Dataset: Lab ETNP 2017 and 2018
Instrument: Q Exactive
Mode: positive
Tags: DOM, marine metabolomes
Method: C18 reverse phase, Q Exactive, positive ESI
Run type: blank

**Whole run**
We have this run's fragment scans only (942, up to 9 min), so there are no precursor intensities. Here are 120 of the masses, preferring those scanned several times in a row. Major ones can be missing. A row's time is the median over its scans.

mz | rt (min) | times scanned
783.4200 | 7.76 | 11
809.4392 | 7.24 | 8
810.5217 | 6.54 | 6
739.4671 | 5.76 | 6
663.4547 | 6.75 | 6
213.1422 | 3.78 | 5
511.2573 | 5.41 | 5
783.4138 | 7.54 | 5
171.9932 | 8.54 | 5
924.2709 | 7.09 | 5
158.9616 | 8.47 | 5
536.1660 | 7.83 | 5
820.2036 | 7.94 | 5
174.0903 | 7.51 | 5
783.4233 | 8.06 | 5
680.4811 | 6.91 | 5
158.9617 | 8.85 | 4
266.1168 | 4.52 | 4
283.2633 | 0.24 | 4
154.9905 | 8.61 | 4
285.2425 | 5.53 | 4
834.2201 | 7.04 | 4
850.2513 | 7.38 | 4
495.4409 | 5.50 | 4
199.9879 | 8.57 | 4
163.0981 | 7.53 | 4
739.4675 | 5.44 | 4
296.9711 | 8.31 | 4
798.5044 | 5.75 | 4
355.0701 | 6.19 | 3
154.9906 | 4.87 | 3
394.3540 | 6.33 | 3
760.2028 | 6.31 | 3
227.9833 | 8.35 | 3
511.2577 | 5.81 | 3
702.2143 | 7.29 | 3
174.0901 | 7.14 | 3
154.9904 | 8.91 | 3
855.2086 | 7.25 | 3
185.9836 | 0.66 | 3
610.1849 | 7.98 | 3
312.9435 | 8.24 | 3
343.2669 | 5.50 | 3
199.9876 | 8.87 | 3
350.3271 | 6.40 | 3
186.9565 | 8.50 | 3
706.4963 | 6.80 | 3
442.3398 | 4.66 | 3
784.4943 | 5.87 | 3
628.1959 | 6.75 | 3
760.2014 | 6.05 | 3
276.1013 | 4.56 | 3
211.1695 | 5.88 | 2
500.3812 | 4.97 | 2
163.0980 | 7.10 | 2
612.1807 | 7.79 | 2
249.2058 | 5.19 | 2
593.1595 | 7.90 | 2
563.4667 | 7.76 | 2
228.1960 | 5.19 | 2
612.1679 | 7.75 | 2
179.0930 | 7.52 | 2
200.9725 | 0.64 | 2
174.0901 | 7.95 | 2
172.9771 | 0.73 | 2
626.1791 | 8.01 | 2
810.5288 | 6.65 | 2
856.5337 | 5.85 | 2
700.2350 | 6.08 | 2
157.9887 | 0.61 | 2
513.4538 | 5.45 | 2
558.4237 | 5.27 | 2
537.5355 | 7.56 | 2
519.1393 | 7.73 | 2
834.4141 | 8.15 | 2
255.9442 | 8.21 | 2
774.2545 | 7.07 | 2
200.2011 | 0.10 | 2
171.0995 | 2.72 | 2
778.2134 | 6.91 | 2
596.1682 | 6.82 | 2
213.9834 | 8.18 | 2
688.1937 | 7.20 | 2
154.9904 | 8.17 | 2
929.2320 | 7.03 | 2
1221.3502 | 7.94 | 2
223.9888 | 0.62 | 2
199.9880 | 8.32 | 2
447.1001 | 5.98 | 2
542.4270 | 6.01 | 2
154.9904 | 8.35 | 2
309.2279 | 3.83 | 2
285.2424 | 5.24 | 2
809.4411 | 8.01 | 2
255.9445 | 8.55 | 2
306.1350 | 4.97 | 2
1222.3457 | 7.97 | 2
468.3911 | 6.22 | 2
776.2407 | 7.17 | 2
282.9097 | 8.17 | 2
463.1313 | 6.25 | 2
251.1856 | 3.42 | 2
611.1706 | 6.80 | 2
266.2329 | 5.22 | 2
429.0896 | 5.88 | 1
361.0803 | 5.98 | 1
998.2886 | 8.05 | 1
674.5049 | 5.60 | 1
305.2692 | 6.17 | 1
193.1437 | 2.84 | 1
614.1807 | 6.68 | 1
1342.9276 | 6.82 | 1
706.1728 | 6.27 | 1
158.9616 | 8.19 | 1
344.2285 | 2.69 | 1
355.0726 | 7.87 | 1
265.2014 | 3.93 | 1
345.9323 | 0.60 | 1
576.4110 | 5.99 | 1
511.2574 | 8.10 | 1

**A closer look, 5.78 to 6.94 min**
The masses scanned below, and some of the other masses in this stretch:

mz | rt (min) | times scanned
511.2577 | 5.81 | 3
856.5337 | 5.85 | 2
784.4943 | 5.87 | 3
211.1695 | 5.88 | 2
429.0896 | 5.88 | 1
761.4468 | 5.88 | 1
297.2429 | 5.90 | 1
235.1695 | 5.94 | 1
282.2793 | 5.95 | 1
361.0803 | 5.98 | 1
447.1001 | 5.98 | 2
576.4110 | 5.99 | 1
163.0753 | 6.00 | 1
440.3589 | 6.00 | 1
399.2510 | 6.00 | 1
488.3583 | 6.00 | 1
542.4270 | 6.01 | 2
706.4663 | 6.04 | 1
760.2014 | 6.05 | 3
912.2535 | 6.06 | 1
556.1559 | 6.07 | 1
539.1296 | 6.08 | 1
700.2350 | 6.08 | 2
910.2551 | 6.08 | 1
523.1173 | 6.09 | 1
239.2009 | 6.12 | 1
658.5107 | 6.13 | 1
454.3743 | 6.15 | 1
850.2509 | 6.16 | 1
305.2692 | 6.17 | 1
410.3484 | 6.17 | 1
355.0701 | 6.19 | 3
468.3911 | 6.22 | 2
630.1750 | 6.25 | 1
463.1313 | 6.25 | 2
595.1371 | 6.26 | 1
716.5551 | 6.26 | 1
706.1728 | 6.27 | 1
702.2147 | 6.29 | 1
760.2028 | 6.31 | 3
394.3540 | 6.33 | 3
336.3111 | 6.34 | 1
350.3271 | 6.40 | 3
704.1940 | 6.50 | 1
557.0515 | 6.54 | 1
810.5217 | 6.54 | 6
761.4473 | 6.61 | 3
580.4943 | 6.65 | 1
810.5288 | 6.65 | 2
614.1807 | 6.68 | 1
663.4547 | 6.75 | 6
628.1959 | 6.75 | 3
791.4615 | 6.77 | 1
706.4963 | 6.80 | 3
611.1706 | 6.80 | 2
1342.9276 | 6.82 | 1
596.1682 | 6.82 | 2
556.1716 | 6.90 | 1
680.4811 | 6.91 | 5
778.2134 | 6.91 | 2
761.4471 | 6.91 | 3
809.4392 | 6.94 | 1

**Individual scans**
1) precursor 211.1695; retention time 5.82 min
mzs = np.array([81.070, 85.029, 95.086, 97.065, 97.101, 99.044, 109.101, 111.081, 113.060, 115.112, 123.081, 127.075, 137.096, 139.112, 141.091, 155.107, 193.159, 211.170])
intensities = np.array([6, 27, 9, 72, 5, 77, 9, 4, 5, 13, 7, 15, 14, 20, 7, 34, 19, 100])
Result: C13H23O2+; most likely C13H22O2 as [M+H]+. No structure assigned.
Annotated peaks: 211.170 precursor; 193.159 C13H21O+ (loss of H2O); 155.107 C9H15O2+ (loss of C4H8); 141.091 C8H13O2+ (loss of C5H10); 139.112 C9H15O+ (loss of C4H8O); 137.096 C9H13O+ (loss of C4H10O); 127.075 C7H11O2+ (loss of C6H12); 123.081 C8H11O+ (loss of C5H12O); 115.112 C7H15O+ (loss of C6H8O); 113.060 C6H9O2+ (loss of C7H14); 111.081 C7H11O+ (loss of C6H12O); 109.101 C8H13+ (loss of C5H10O2); 99.044 C5H7O2+ (loss of C8H16); 97.101 C7H13+ (loss of C6H10O2); 97.065 C6H9O+ (loss of C7H14O); 95.086 C7H11+ (loss of C6H12O2); 85.029 C4H5O2+ (loss of C9H18); 81.070 C6H9+ (loss of C7H14O2)
Chance of each structure for C13H22O2 [M+H]+: 2-heptyl-6-methyl-2,3-dihydropyran-4-one, CCCCCCCC1CC(=O)C=C(C)O1 0.22; Cepanone, CCCCCCCCC1OC(C)=CC1=O 0.16; none of these 0.62

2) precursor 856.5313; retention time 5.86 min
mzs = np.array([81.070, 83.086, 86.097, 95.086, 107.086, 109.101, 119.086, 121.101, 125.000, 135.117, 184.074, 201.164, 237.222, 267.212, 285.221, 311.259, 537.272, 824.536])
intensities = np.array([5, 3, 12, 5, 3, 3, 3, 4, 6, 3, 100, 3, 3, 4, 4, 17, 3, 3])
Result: Fragments with one fitting formula: 95.086 C7H11+, 86.097 C5H12N+.

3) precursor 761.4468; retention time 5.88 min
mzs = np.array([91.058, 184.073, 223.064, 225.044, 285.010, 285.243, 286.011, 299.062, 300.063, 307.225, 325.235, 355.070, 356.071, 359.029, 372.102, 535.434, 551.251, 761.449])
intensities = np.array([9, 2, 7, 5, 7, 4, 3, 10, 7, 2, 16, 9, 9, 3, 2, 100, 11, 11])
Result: Tentatively the lipid SQDG 28:0 (C37H70O12S, [M+Na]+).
Annotated peaks: 761.449 precursor; 355.070 C12H19O10S+; 325.235 C17H34NaO4+; 299.062 C9H15O11+; 285.010 C7H9O12+; 225.044 C7H13O6S+; 223.064 C8H15O5S+; 91.058 C4H11S+

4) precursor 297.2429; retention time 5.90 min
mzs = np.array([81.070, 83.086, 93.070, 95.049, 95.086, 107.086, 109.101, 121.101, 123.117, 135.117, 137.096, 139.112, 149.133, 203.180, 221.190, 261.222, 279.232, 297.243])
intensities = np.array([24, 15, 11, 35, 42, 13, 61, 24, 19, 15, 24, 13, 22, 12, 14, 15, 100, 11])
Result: The ion is C18H33O3+.
Annotated peaks: 297.243 precursor; 279.232 C18H31O2+ (loss of H2O); 261.222 C18H29O+ (loss of 2 H2O); 221.190 C15H25O+ (loss of C3H8O2); 203.180 C15H23+; 149.133 C11H17+ (loss of C7H16O3); 139.112 C9H15O+ (loss of C9H18O2); 137.096 C9H13O+ (loss of C9H20O2); 135.117 C10H15+ (loss of C8H18O3); 123.117 C9H15+ (loss of C9H18O3); 121.101 C9H13+ (loss of C9H20O3); 109.101 C8H13+ (loss of C10H20O3); 107.086 C8H11+ (loss of C10H22O3); 95.086 C7H11+; 95.049 C6H7O+; 93.070 C7H9+; 83.086 C6H11+; 81.070 C6H9+

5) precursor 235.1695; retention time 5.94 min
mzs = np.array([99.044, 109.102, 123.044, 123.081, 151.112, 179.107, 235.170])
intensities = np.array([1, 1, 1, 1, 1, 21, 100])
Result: The ion is C15H23O2+. Possibly formed in the source.
Annotated peaks: 235.170 precursor; 179.107 C11H15O2+ (loss of C4H8); 151.112 C10H15O+ (loss of C5H8O); 123.044 C7H7O2+ (loss of C8H16)

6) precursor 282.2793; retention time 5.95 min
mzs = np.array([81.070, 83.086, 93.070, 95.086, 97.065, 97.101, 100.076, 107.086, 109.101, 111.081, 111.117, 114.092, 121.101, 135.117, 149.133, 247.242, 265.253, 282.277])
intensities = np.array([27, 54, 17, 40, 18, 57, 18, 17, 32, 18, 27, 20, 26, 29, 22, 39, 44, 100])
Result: C18H35NO, seen as [M+H]+: FA 18:1 amide. Class: fatty acid amide.
Annotated peaks: 282.277 precursor; 265.253 C18H33O+ (loss of NH3); 247.242 C18H31+ (loss of H2O + NH3); 149.133 C11H17+; 135.117 C10H15+; 121.101 C9H13+; 114.092 C6H12NO+ (loss of C12H24); 111.117 C8H15+ (loss of C10H21NO); 109.101 C8H13+ (loss of C10H23NO); 107.086 C8H11+; 100.076 C5H10NO+ (loss of C13H26); 97.101 C7H13+ (loss of C11H23NO); 95.086 C7H11+ (loss of C11H25NO); 93.070 C7H9+; 83.086 C6H11+ (loss of C12H25NO); 81.070 C6H9+

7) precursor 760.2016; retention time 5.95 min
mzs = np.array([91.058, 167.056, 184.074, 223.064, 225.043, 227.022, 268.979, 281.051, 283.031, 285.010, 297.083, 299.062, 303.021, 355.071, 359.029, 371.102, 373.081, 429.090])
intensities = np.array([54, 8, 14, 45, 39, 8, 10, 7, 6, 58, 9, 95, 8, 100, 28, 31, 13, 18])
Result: Reads as siloxane background ion.

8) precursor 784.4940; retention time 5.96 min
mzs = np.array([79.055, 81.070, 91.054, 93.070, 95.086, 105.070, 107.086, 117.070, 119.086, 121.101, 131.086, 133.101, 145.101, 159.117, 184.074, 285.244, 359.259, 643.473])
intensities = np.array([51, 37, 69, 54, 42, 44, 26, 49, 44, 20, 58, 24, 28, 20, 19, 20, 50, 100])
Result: The ion is C45H71NO8P+. Likely class: Glycerophospholipids.
Annotated peaks: 643.473 C43H63O4+ (loss of C2H8NO4P); 359.259 C23H35O3+; 285.244 C17H33O3+; 184.074 C5H15NO4P+; 159.117 C12H15+; 145.101 C11H13+; 133.101 C10H13+; 131.086 C10H11+; 121.101 C9H13+; 119.086 C9H11+; 117.070 C9H9+; 107.086 C8H11+; 105.070 C8H9+; 95.086 C7H11+; 93.070 C7H9+; 91.054 C7H7+; 81.070 C6H9+; 79.055 C6H7+

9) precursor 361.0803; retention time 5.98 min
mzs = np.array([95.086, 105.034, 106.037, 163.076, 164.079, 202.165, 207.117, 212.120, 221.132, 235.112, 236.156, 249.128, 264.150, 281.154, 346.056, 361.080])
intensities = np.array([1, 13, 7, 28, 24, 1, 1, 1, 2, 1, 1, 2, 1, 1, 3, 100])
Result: Tentative formulas, best first: C13H18N2O8P+ 0.36.

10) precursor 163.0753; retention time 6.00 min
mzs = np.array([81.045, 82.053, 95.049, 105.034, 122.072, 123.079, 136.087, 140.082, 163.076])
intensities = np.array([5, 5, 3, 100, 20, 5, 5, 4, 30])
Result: The ion is C10H11O2+.
Annotated peaks: 163.076 precursor; 105.034 C7H5O+ (loss of C3H6O)

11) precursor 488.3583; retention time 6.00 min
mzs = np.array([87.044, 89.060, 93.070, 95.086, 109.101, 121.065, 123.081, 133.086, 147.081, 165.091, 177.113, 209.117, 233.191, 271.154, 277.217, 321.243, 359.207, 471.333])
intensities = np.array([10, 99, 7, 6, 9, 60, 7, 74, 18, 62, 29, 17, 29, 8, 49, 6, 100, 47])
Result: Likely CC(C)(C)CC(C)(C)c1ccc(OCCOCCOCCOCCOCCOCCO)cc1 (C26H46O7, [M+NH4]+). Likely class: Benzene and substituted derivatives.
Annotated peaks: 471.333 C26H47O7+ (loss of NH3); 359.207 C18H31O7+ from *c1ccc(OCCOCCOCCOCCOCCOCCO)cc1; 271.154 C14H23O5+; 233.191 C16H25O+ from *CCOc1ccc(C(C)(C)CC(C)(C)C)cc1; 209.117 C12H17O3+; 165.091 C10H13O2+; 147.081 C10H11O+; 123.081 C8H11O+; 121.065 C8H9O+; 109.101 C8H13+; 95.086 C7H11+; 93.070 C7H9+; 87.044 C4H7O2+
Chance of each structure for C26H46O7 [M+NH4]+: CC(C)(C)CC(C)(C)c1ccc(OCCOCCOCCOCCOCCOCCO)cc1 0.77; none of these 0.23

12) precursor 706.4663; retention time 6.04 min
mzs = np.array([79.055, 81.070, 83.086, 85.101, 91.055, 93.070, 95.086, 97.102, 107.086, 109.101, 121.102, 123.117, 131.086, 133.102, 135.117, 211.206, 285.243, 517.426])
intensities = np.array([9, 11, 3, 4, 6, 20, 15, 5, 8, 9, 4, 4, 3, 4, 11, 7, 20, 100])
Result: Fragments are those of a phosphatidylglycerol (or its isomer BMP). Mass fits PG 30:3, C36H65O10P, as [M+NH4]+.
Annotated peaks: 517.426 C33H57O4+; 285.243 C17H33O3+; 211.206 C14H27O+; 135.117 C10H15+; 123.117 C9H15+; 109.101 C8H13+; 107.086 C8H11+; 97.102 C7H13+; 95.086 C7H11+; 93.070 C7H9+; 91.055 C7H7+; 85.101 C6H13+; 81.070 C6H9+; 79.055 C6H7+

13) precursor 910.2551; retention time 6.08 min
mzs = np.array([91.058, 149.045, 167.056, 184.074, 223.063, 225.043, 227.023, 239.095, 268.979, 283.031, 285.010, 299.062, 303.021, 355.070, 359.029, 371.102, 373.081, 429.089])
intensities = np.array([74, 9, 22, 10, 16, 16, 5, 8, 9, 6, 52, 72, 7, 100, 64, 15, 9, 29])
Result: Reads as siloxane background ion.

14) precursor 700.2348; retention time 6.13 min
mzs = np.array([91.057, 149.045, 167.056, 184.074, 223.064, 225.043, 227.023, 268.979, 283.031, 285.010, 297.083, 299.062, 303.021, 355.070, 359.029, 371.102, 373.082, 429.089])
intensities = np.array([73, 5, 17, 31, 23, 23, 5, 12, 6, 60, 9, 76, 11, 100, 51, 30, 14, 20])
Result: Reads as siloxane background ion.

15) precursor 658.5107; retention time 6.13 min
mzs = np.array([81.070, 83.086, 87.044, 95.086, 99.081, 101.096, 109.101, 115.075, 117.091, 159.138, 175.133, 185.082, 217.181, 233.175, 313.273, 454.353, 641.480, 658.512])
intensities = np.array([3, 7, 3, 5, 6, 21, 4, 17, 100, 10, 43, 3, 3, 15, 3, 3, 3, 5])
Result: C33H72NO11+; most likely C33H68O11 as [M+NH4]+. No structure assigned. Likely class: Organooxygen compounds.
Annotated peaks: 658.512 precursor; 233.175 C12H25O4+; 175.133 C9H19O3+; 159.138 C9H19O2+; 117.091 C6H13O2+; 115.075 C6H11O2+; 101.096 C6H13O+; 99.081 C6H11O+; 95.086 C7H11+; 83.086 C6H11+
Chance of each structure for C33H68O11 [M+NH4]+: CCCOC(C)COC(C)COC(C)COC(C)COC(C)COC(C)COC(C)COC(C)COC(C)COC(C)CO 0.16; CC(O)COC(C)COC(C)COC(C)COC(C)COC(C)COC(C)COC(C)COC(C)COC(C)COC(C)C (in silico) 0.12; none of these 0.72

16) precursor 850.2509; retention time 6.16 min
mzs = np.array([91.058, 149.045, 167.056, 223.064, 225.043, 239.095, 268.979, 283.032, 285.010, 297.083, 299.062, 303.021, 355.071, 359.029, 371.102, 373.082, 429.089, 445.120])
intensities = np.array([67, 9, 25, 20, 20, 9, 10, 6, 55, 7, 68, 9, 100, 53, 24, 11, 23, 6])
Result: Reads as siloxane background ion.

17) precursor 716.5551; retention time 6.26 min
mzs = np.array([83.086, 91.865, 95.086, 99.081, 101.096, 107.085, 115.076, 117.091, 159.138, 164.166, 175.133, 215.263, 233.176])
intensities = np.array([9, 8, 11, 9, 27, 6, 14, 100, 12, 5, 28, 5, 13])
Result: C36H78NO12+; most likely C36H74O12 as [M+NH4]+. No structure assigned. Likely class: Organooxygen compounds.
Annotated peaks: 233.176 C12H25O4+; 175.133 C9H19O3+; 159.138 C9H19O2+; 117.091 C6H13O2+; 115.076 C6H11O2+; 107.085 C8H11+; 101.096 C6H13O+; 99.081 C6H11O+; 95.086 C7H11+; 83.086 C6H11+
Chance of each structure for C36H74O12 [M+NH4]+: CC(O)COC(C)COC(C)COC(C)COC(C)COC(C)COC(C)COC(C)COC(C)COC(C)COC(C)COC(C)C (in silico) 0.10; none of these 0.90

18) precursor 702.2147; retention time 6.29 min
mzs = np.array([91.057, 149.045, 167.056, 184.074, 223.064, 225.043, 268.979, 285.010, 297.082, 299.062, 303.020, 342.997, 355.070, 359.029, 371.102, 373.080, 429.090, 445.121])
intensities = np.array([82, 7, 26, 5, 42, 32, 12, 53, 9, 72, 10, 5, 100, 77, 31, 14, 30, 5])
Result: Reads as siloxane background ion.

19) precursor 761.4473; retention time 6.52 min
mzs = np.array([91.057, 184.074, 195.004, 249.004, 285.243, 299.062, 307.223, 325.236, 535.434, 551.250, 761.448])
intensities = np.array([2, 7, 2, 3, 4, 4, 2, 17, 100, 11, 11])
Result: Likely the lipid SQDG 28:0 (C37H70O12S, [M+Na]+).
Annotated peaks: 761.448 precursor; 325.236 C17H34NaO4+

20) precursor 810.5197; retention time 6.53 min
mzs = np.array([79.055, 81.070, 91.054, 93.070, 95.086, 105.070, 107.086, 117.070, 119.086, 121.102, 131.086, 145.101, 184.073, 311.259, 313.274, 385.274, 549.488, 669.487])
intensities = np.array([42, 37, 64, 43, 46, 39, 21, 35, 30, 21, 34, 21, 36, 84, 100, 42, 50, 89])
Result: Fragments with one fitting formula: 145.101 C11H13+, 131.086 C10H11+, 121.102 C9H13+, 119.086 C9H11+, 117.070 C9H9+, 107.086 C8H11+, 105.070 C8H9+, 95.086 C7H11+, 93.070 C7H9+, 91.054 C7H7+, 81.070 C6H9+, 79.055 C6H7+. Possible markers: 91.054 (benzyl or tropylium).

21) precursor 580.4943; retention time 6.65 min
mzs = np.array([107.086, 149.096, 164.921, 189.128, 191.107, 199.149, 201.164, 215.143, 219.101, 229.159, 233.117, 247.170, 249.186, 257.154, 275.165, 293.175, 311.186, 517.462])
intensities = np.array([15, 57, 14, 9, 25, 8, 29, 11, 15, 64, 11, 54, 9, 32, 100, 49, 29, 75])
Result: C35H66NO5+; most likely C35H62O5 as [M+NH4]+. No structure assigned.
Annotated peaks: 517.462 C34H61O3+ (loss of CH5NO2); 311.186 C17H27O5+; 293.175 C17H25O4+; 275.165 C17H23O3+; 257.154 C17H21O2+; 249.186 C16H25O2+; 247.170 C16H23O2+; 233.117 C14H17O3+; 229.159 C16H21O+; 219.101 C13H15O3+; 215.143 C15H19O+; 201.164 C15H21+; 199.149 C15H19+; 191.107 C12H15O2+; 189.128 C13H17O+; 149.096 C10H13O+; 107.086 C8H11+

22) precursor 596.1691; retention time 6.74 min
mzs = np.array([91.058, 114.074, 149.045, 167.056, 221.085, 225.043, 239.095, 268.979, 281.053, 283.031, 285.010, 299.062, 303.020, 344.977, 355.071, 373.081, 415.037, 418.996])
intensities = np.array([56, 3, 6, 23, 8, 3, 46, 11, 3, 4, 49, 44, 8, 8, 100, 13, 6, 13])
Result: Reads as siloxane background ion.

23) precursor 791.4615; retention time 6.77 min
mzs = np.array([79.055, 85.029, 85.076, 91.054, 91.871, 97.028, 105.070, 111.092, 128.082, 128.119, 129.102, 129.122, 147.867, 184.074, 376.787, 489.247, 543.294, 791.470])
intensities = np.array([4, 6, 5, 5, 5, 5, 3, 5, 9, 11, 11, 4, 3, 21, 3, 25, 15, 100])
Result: Fragments with one fitting formula: 128.082 C5H10N3O+, 111.092 C6H11N2+, 105.070 C8H9+, 91.054 C7H7+, 85.076 C4H9N2+, 85.029 C4H5O2+, 79.055 C6H7+. Possible markers: 91.054 (benzyl or tropylium).

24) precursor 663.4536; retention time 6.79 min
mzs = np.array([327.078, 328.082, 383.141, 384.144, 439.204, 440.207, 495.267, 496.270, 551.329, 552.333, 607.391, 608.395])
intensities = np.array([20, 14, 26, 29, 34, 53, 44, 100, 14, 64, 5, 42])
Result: Likely Tris(2,4-di-tert-butylphenyl)phosphate, CC(C)(C)c1ccc(OP(=O)(Oc2ccc(C(C)(C)C)cc2C(C)(C)C)Oc2ccc(C(C)(C)C)cc2C(C)(C)C)c(C(C)(C)C)c1 (C42H63O4P, [M+H]+).

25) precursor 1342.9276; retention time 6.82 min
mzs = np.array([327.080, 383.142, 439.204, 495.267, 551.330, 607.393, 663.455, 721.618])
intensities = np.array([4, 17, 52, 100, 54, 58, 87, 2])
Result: Appears at about the same time as scan 24, and the two masses fit one molecule, C42H63O4P, as [M+H]+ there and [2M+NH4]+ here. The ion is then C84H130NO8P2+.

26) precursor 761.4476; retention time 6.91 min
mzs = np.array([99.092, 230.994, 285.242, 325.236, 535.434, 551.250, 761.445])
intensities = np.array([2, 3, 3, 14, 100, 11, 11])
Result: Likely the lipid SQDG 28:0 (C37H70O12S, [M+Na]+).

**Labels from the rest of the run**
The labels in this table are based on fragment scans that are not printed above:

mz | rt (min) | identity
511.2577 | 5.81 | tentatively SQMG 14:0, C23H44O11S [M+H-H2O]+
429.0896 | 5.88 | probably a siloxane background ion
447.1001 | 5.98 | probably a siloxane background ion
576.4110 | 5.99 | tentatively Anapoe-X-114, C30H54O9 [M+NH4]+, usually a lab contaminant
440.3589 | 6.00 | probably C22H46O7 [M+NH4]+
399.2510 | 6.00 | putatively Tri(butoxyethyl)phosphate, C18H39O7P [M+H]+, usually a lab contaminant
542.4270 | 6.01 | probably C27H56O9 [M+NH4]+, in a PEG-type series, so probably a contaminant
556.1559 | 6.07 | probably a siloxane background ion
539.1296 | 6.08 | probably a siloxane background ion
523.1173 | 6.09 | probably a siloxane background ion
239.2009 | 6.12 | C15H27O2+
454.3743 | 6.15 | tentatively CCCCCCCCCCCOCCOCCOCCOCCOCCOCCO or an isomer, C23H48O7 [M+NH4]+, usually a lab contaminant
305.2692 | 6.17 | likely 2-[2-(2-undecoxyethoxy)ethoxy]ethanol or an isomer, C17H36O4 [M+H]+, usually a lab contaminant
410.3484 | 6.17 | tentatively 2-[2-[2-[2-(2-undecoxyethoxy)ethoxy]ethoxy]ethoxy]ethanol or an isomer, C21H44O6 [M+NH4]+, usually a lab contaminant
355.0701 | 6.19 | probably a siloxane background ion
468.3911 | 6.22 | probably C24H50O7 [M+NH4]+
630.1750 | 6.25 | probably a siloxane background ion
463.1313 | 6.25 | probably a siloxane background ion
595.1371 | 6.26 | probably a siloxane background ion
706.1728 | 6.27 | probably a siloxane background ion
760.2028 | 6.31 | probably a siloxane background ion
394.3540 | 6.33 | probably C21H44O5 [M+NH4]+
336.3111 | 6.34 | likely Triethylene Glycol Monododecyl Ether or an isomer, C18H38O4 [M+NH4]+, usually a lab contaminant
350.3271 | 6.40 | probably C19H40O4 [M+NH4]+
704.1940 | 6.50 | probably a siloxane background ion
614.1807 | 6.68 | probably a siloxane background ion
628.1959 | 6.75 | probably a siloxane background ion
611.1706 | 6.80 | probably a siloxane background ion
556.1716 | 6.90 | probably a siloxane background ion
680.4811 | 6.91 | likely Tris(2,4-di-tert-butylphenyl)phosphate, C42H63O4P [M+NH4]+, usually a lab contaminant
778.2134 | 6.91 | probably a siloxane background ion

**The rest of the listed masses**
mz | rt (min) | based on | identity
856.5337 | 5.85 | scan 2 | not assigned
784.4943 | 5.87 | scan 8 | C45H71NO8P+
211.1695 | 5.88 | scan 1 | probably C13H22O2 [M+H]+
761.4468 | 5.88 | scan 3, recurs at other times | tentatively SQDG 28:0, C37H70O12S [M+Na]+ (perhaps background, or a peak's tail)
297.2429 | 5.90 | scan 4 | C18H33O3+
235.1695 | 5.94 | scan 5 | C15H23O2+
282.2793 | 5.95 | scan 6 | putatively FA 18:1 amide, C18H35NO [M+H]+, usually a lab contaminant
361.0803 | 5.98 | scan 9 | not assigned
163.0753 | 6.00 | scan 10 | C10H11O2+
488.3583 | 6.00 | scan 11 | likely CC(C)(C)CC(C)(C)c1ccc(OCCOCCOCCOCCOCCOCCO)cc1, C26H46O7 [M+NH4]+, usually a lab contaminant
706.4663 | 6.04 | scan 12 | PG 30:3 or its isomer BMP, C36H65O10P [M+NH4]+
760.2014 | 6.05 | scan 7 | probably a siloxane background ion
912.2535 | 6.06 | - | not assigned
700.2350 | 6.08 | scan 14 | probably a siloxane background ion
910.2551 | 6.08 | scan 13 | probably a siloxane background ion
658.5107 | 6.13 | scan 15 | probably C33H68O11 [M+NH4]+
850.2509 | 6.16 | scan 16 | probably a siloxane background ion
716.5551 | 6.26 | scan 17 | probably C36H74O12 [M+NH4]+
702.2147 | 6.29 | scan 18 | probably a siloxane background ion
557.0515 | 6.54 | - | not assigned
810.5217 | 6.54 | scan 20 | not assigned
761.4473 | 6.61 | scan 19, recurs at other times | likely SQDG 28:0, C37H70O12S [M+Na]+ (perhaps background, or a peak's tail)
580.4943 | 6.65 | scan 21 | probably C35H62O5 [M+NH4]+
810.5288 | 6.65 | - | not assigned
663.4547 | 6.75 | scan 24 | likely Tris(2,4-di-tert-butylphenyl)phosphate, C42H63O4P [M+H]+, usually a lab contaminant
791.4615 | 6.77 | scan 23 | not assigned
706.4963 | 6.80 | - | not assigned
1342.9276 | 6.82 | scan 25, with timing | probably [2M+NH4]+ of the molecule that gives 663.4547 (likely Tris(2,4-di-tert-butylphenyl)phosphate), usually a lab contaminant
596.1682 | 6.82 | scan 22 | probably a siloxane background ion
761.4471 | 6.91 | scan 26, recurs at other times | likely SQDG 28:0, C37H70O12S [M+Na]+ (perhaps background, or a peak's tail)
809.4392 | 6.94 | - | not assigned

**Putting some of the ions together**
- At 6.75 min, 2 masses probably come from one molecule, likely Tris(2,4-di-tert-butylphenyl)phosphate (C42H63O4P), usually a lab contaminant: 663.4547 [M+H]+ and 1342.9276 [2M+NH4]+.